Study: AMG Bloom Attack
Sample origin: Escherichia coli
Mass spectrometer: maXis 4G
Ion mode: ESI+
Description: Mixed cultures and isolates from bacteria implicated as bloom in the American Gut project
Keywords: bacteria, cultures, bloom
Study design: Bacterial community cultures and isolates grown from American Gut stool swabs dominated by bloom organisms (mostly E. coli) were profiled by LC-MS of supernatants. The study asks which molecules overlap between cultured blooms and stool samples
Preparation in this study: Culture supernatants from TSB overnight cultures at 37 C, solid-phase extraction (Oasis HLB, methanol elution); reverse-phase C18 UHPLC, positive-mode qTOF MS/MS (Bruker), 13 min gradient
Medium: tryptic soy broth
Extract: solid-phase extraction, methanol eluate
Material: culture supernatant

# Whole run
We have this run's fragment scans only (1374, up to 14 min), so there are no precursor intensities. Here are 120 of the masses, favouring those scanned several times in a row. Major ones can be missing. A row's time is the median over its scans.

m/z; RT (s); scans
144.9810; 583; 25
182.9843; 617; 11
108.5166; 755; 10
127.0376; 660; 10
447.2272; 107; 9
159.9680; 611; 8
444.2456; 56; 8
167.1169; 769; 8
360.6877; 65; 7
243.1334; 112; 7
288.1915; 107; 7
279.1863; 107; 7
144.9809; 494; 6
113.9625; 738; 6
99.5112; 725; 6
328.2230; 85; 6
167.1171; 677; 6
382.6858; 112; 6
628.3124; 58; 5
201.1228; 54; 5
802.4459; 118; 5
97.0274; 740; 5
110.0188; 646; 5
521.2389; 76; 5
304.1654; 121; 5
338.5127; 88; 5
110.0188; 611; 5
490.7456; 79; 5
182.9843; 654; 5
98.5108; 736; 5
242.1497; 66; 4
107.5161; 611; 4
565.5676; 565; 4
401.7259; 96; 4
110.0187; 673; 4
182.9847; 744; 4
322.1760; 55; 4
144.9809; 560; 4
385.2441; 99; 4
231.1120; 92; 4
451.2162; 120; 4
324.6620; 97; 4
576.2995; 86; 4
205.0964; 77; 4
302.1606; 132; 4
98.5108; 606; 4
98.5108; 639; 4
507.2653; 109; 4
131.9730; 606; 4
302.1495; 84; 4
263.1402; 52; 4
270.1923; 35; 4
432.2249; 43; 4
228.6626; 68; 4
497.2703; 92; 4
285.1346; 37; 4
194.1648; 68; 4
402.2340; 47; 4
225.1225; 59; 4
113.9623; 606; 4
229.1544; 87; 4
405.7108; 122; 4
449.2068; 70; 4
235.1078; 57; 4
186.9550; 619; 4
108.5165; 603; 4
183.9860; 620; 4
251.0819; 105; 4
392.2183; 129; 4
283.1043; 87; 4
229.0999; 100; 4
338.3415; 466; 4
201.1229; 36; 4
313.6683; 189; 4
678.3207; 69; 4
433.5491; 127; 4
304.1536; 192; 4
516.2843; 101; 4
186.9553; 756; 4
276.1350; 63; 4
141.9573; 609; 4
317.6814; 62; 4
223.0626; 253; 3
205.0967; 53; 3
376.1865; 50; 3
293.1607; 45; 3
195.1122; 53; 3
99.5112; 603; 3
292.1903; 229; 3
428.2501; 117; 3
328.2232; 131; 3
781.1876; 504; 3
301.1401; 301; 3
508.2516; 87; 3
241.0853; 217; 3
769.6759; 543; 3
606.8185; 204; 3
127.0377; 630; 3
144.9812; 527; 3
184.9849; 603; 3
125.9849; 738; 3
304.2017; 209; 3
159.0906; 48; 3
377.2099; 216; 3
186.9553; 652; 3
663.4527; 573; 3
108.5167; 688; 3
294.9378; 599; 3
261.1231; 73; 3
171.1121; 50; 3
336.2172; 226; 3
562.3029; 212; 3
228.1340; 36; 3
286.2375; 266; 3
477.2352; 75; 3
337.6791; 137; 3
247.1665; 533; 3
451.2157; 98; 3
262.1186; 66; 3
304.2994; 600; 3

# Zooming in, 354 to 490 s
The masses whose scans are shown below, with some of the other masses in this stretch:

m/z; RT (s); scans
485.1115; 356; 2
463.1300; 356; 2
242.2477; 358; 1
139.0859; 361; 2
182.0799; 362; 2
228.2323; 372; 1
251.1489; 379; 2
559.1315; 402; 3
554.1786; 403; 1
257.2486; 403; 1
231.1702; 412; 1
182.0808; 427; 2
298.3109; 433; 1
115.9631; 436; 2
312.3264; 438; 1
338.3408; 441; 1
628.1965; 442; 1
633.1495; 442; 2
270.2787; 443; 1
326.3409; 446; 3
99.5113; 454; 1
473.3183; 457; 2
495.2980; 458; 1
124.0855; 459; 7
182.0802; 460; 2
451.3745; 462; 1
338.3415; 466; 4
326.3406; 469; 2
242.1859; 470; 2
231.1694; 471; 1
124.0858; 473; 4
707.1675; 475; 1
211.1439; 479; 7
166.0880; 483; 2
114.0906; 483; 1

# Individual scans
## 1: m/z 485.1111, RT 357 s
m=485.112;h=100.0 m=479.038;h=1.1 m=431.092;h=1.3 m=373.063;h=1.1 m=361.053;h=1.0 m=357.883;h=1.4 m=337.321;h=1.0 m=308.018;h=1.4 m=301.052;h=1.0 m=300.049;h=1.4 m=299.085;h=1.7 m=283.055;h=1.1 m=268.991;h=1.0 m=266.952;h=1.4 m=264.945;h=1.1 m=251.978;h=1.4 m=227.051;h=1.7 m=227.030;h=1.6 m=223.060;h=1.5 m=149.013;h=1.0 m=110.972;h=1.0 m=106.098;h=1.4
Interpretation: The ion is C23H21F3N2NaO3S+. This ion alone may not settle the call.
Assigned peaks:
485.112 C23H21F3N2NaO3S+ (precursor)
110.972 C2HF2OS+

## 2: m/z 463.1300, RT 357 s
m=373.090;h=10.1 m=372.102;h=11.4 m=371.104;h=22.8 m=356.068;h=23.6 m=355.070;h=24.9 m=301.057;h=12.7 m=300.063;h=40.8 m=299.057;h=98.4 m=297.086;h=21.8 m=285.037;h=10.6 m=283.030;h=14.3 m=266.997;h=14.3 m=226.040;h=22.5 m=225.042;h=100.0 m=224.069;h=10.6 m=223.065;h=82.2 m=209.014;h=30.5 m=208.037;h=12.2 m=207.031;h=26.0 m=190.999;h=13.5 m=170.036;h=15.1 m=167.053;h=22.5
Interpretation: Likely siloxane background ion.

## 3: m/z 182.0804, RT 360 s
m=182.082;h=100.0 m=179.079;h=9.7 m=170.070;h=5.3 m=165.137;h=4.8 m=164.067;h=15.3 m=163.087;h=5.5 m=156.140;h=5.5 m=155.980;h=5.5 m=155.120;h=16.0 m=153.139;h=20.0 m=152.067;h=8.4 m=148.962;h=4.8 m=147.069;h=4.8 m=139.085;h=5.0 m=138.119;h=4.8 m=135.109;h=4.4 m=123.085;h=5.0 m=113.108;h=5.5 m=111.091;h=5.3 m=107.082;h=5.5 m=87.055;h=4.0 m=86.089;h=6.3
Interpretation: Neutral losses: H2O to 164.067. Fragments with one fitting formula: 87.055 C3H7N2O+.

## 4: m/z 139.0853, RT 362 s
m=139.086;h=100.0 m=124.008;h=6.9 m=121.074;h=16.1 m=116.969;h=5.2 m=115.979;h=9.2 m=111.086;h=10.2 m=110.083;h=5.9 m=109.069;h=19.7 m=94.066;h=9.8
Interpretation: The ion is C7H11N2O+. A better scan would help confirm this.

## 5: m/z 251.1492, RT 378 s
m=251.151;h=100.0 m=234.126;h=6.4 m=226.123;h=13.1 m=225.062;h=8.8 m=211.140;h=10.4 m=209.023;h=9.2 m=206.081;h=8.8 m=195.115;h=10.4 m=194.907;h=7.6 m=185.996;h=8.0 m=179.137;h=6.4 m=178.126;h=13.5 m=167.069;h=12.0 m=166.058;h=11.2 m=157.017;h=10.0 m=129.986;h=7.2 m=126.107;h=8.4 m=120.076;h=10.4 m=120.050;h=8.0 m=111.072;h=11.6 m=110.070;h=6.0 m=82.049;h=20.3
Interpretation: Ion formula probably C12H19N4O2+. A better scan would help confirm this.

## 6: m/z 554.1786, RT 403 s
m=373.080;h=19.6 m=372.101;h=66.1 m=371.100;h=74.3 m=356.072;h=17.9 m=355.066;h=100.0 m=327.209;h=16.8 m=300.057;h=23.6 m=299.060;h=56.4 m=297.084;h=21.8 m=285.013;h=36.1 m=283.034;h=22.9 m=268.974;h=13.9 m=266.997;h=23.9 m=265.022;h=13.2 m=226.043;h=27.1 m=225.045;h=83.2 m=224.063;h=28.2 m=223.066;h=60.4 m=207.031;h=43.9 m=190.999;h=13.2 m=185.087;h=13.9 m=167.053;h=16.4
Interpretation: Likely siloxane background ion.

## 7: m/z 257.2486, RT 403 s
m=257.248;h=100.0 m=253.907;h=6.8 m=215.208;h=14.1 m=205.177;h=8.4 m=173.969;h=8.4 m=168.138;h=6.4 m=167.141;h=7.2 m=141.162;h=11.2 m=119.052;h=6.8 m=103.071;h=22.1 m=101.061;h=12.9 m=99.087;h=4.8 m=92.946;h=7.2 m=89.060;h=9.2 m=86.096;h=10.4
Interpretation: Fragments with one fitting formula: 141.162 C10H21+, 89.060 C4H9O2+. Often a marker: 89.060 (polyethylene glycol unit); isomers are possible.

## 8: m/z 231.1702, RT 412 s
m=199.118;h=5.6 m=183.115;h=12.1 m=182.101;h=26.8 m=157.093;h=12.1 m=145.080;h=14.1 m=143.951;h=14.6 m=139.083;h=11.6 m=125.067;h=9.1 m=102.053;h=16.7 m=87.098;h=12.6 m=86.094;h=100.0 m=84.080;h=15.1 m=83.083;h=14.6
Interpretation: The ion is C11H23N2O3+. A better scan would help confirm this. Much of the strong signal is not assigned to this ion.

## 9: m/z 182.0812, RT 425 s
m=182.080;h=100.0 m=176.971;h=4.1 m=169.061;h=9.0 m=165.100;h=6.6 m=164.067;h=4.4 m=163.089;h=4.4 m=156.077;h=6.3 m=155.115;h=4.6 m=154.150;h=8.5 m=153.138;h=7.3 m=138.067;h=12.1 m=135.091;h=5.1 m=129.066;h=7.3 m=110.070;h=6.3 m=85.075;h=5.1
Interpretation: Ion formula probably C9H12NO3+. A better scan would help confirm this.

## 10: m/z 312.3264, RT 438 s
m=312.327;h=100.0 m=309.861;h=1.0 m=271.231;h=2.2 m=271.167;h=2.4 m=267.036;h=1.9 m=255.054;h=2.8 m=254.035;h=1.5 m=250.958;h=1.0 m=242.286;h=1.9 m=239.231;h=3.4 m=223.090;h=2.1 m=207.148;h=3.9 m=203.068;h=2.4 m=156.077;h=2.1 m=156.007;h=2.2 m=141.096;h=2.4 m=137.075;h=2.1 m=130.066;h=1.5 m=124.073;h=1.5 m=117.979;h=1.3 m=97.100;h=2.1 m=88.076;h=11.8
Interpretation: Ion formula probably C20H42NO+. A better scan would help confirm this.

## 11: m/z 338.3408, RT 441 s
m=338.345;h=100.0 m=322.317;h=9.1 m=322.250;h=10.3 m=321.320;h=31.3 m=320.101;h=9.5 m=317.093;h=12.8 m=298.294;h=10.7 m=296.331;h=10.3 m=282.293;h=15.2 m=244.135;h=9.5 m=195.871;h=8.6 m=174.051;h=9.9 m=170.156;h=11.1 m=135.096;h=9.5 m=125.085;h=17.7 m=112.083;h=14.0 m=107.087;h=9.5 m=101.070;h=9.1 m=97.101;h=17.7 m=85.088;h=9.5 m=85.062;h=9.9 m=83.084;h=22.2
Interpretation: Fragments with one fitting formula: 101.070 C4H9N2O+, 97.101 C7H13+, 83.084 C6H11+.

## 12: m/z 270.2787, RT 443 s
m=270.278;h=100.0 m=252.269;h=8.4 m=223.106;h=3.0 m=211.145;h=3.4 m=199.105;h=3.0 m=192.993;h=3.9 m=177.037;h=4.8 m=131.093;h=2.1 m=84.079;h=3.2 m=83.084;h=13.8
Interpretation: The ion is C17H36NO+.
Assigned peaks:
270.278 C17H36NO+ (precursor)
252.269 C17H34N+ (loss of H2O)
84.079 C5H10N+
83.084 C6H11+

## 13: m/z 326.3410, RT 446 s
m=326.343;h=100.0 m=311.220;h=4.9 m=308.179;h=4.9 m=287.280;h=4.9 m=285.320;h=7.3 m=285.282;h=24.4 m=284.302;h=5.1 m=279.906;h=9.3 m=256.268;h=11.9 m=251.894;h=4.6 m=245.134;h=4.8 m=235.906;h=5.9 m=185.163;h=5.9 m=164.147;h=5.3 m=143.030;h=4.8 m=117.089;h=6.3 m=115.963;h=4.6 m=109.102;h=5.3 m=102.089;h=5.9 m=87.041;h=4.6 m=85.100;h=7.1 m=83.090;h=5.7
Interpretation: Fragments with one fitting formula: 109.102 C8H13+, 85.100 C6H13+.

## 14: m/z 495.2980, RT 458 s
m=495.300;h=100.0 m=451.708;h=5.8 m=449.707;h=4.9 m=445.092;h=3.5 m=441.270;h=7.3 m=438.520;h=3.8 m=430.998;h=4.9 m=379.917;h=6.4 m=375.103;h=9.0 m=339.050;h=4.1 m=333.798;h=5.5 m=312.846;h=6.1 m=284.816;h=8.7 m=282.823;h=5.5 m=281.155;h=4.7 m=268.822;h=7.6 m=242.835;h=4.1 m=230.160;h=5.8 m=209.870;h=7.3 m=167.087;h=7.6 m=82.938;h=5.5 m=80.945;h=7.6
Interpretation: The ion is C29H45NaO3P+. This ion alone may not settle the call.

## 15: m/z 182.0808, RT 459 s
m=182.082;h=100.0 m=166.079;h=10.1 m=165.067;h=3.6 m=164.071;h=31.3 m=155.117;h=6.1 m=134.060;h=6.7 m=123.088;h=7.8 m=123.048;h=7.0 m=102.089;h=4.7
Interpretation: C9H12NO3+; most likely C9H11NO3 as [M+H]+. No structure assigned.

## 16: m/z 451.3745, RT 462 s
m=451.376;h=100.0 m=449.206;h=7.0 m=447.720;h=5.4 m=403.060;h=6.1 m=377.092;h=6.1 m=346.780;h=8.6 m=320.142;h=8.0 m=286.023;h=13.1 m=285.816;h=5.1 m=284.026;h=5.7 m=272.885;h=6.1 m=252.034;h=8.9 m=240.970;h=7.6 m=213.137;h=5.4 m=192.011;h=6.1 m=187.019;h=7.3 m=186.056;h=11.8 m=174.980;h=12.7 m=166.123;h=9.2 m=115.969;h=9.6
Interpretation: The ion is C26H52NaO4+. This ion alone may not settle the call.

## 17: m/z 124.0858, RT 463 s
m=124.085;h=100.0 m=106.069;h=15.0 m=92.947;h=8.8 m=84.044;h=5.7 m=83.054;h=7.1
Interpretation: The ion is C6H10N3+. A better scan would help confirm this.

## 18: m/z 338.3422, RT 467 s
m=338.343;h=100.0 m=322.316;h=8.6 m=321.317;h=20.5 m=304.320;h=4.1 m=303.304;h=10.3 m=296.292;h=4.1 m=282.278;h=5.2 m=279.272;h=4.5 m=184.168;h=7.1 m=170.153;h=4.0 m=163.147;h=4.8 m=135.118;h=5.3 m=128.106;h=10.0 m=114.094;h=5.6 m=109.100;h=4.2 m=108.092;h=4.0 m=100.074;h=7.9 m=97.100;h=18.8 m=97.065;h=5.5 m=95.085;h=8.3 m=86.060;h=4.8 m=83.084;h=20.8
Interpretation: Neutral losses: H2O + NH3 to 303.304, C3H6 to 296.292, C4H8 to 282.278. Fragments with one fitting formula: 97.100 C7H13+, 95.085 C7H11+, 86.060 C4H8NO+, 83.084 C6H11+.

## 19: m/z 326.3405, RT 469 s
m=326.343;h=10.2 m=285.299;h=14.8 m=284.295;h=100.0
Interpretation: C21H44NO+; most likely C21H43NO as [M+H]+. No structure assigned. Likely class: Fatty Acyls.
Assigned peaks:
326.343 C21H44NO+ (precursor)
284.295 C18H38NO+ (loss of C3H6)
Structure candidates for C21H43NO [M+H]+, most likely first:
0.33 N-propan-2-yloctadecanamide, CCCCCCCCCCCCCCCCCC(=O)NC(C)C
0.03 16-methyl-N-propan-2-ylheptadecanamide, CC(C)CCCCCCCCCCCCCCC(=O)NC(C)C
0.64 something else

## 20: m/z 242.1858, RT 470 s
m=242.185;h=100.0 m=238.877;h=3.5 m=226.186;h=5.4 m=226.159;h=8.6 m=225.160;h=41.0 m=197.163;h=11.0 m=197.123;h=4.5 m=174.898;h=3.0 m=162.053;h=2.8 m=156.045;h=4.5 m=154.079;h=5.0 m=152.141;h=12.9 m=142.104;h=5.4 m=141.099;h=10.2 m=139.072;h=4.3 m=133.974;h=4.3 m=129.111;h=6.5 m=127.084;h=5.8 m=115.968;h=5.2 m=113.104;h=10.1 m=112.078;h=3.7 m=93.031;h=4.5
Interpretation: C12H24N3O2+; most likely C12H23N3O2 as [M+H]+. No structure assigned. A better scan would help confirm this.
Assigned peaks:
242.185 C12H24N3O2+ (precursor)
225.160 C12H21N2O2+ (loss of NH3)
197.163 C11H21N2O+ (loss of CH3NO)
152.141 C10H18N+ (loss of C2H6N2O2)
127.084 C6H11N2O+

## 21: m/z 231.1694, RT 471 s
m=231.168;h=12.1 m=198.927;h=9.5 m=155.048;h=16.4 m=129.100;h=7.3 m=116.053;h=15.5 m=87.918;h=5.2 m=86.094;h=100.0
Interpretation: [M+H]+ of C11H22N2O3; a weak lead is H-Ile-Val-OH, CCC(C)C(N)C(=O)NC(C(=O)O)C(C)C or something close to it. Likely class: Carboxylic acids and derivatives. A better scan would help confirm this.
Assigned peaks:
231.168 C11H23N2O3+ (precursor)
129.100 C6H13N2O+
86.094 C5H12N+
Structure candidates for C11H22N2O3 [M+H]+, most likely first:
0.47 H-Ile-Val-OH, CCC(C)C(N)C(=O)NC(C(=O)O)C(C)C
0.06 Leucylvaline, CC(C)CC(N)C(=O)NC(C(=O)O)C(C)C
0.47 something else

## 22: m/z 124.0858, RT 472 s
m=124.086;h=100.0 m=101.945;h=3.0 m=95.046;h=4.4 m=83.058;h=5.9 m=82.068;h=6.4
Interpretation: Ion formula probably C6H10N3+.
Assigned peaks:
124.086 C6H10N3+ (precursor)
83.058 C4H7N2+ (loss of C2H3N)

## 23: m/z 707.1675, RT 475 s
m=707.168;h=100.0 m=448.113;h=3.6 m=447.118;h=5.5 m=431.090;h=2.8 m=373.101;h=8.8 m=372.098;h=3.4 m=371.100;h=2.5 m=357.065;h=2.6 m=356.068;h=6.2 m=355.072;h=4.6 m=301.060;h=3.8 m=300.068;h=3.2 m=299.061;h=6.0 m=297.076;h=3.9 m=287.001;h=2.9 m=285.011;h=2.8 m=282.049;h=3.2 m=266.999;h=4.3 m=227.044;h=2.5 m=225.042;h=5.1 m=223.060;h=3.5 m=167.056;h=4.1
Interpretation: No confident match or formula.

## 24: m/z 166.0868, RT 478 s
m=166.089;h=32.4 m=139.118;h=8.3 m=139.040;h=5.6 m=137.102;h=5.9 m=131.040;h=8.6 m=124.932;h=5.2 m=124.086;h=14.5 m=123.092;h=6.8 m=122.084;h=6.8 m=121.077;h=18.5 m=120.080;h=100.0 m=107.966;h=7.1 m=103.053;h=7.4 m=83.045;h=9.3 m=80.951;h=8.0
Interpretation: C9H12NO2+; most likely C9H11NO2 as [M+H]+. No structure assigned.
Assigned peaks:
120.080 C8H10N+ (loss of CH2O2)
103.053 C8H7+ (loss of CH5NO2)
Structure candidates for C9H11NO2 [M+H]+, most likely first:
0.29 Phenylalanine, NC(Cc1ccccc1)C(=O)O
0.71 something else

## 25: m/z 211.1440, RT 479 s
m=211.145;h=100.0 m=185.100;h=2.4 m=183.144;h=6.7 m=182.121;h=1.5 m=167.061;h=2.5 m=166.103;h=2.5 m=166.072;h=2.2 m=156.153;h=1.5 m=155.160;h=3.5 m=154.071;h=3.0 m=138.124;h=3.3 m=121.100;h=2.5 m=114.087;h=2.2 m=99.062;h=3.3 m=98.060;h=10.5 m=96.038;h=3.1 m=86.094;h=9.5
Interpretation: [M+H]+ of C11H18N2O2; a weak lead is Cyclo(proline-leucine), CC(C)CC1NC(=O)C2CCCN2C1=O or something close to it.

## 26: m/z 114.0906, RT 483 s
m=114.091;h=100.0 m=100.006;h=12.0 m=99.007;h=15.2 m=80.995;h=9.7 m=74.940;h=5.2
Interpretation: Ion formula probably C6H12NO+. A better scan would help confirm this.

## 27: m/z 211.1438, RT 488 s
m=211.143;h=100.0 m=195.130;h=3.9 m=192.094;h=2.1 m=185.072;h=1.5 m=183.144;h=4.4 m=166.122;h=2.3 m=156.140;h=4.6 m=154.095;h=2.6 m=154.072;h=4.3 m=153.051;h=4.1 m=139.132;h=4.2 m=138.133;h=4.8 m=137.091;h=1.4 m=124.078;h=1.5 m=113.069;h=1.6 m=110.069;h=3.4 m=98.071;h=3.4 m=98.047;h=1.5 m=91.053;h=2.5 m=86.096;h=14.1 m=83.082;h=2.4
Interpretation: The ion is C11H19N2O2+. A better scan would help confirm this.

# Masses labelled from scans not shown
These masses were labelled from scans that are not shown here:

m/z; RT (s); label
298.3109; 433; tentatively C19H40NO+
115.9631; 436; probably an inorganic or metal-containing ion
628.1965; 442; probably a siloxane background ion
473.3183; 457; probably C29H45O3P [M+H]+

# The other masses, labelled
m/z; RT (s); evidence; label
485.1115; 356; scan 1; probably C23H21F3N2NaO3S+
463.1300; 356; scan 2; probably a siloxane background ion
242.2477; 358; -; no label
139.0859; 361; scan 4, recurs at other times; probably C7H11N2O+ (perhaps background, or a peak's tail)
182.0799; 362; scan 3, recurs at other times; no label (perhaps background, or a peak's tail)
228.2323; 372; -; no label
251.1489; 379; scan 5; tentatively C12H19N4O2+
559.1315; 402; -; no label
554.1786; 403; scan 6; probably a siloxane background ion
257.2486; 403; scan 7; no label
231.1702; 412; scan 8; probably C11H23N2O3+ (the spectrum may be mixed)
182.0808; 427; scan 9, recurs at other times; tentatively C9H12NO3+ (perhaps background, or a peak's tail)
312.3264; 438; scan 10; tentatively C20H42NO+
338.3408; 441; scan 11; no label
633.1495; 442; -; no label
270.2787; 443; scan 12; C17H36NO+
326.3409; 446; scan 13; no label
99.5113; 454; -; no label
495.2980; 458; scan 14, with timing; probably [M+Na]+ of the molecule that gives 473.3183 (C29H45O3P)
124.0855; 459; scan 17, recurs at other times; probably C6H10N3+ (perhaps background, or a peak's tail)
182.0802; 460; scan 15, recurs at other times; probably C9H11NO3 [M+H]+ (perhaps background, or a peak's tail)
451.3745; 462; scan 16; probably C26H52NaO4+
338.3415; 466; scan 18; no label
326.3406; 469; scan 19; probably C21H43NO [M+H]+
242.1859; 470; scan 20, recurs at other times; probably C12H23N3O2 [M+H]+ (perhaps background, or a peak's tail)
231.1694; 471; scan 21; tentatively H-Ile-Val-OH or an isomer, C11H22N2O3 [M+H]+
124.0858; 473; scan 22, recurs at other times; tentatively C6H10N3+ (perhaps background, or a peak's tail)
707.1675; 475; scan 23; no label
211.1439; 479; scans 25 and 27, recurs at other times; tentatively Cyclo(proline-leucine) or an isomer, C11H18N2O2 [M+H]+ (perhaps background, or a peak's tail)
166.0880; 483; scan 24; probably C9H11NO2 [M+H]+
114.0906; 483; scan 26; tentatively C6H12NO+

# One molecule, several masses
- At 457 s, 2 masses probably come from one molecule, C29H45O3P: 473.3183 [M+H]+ and 495.2980 [M+Na]+.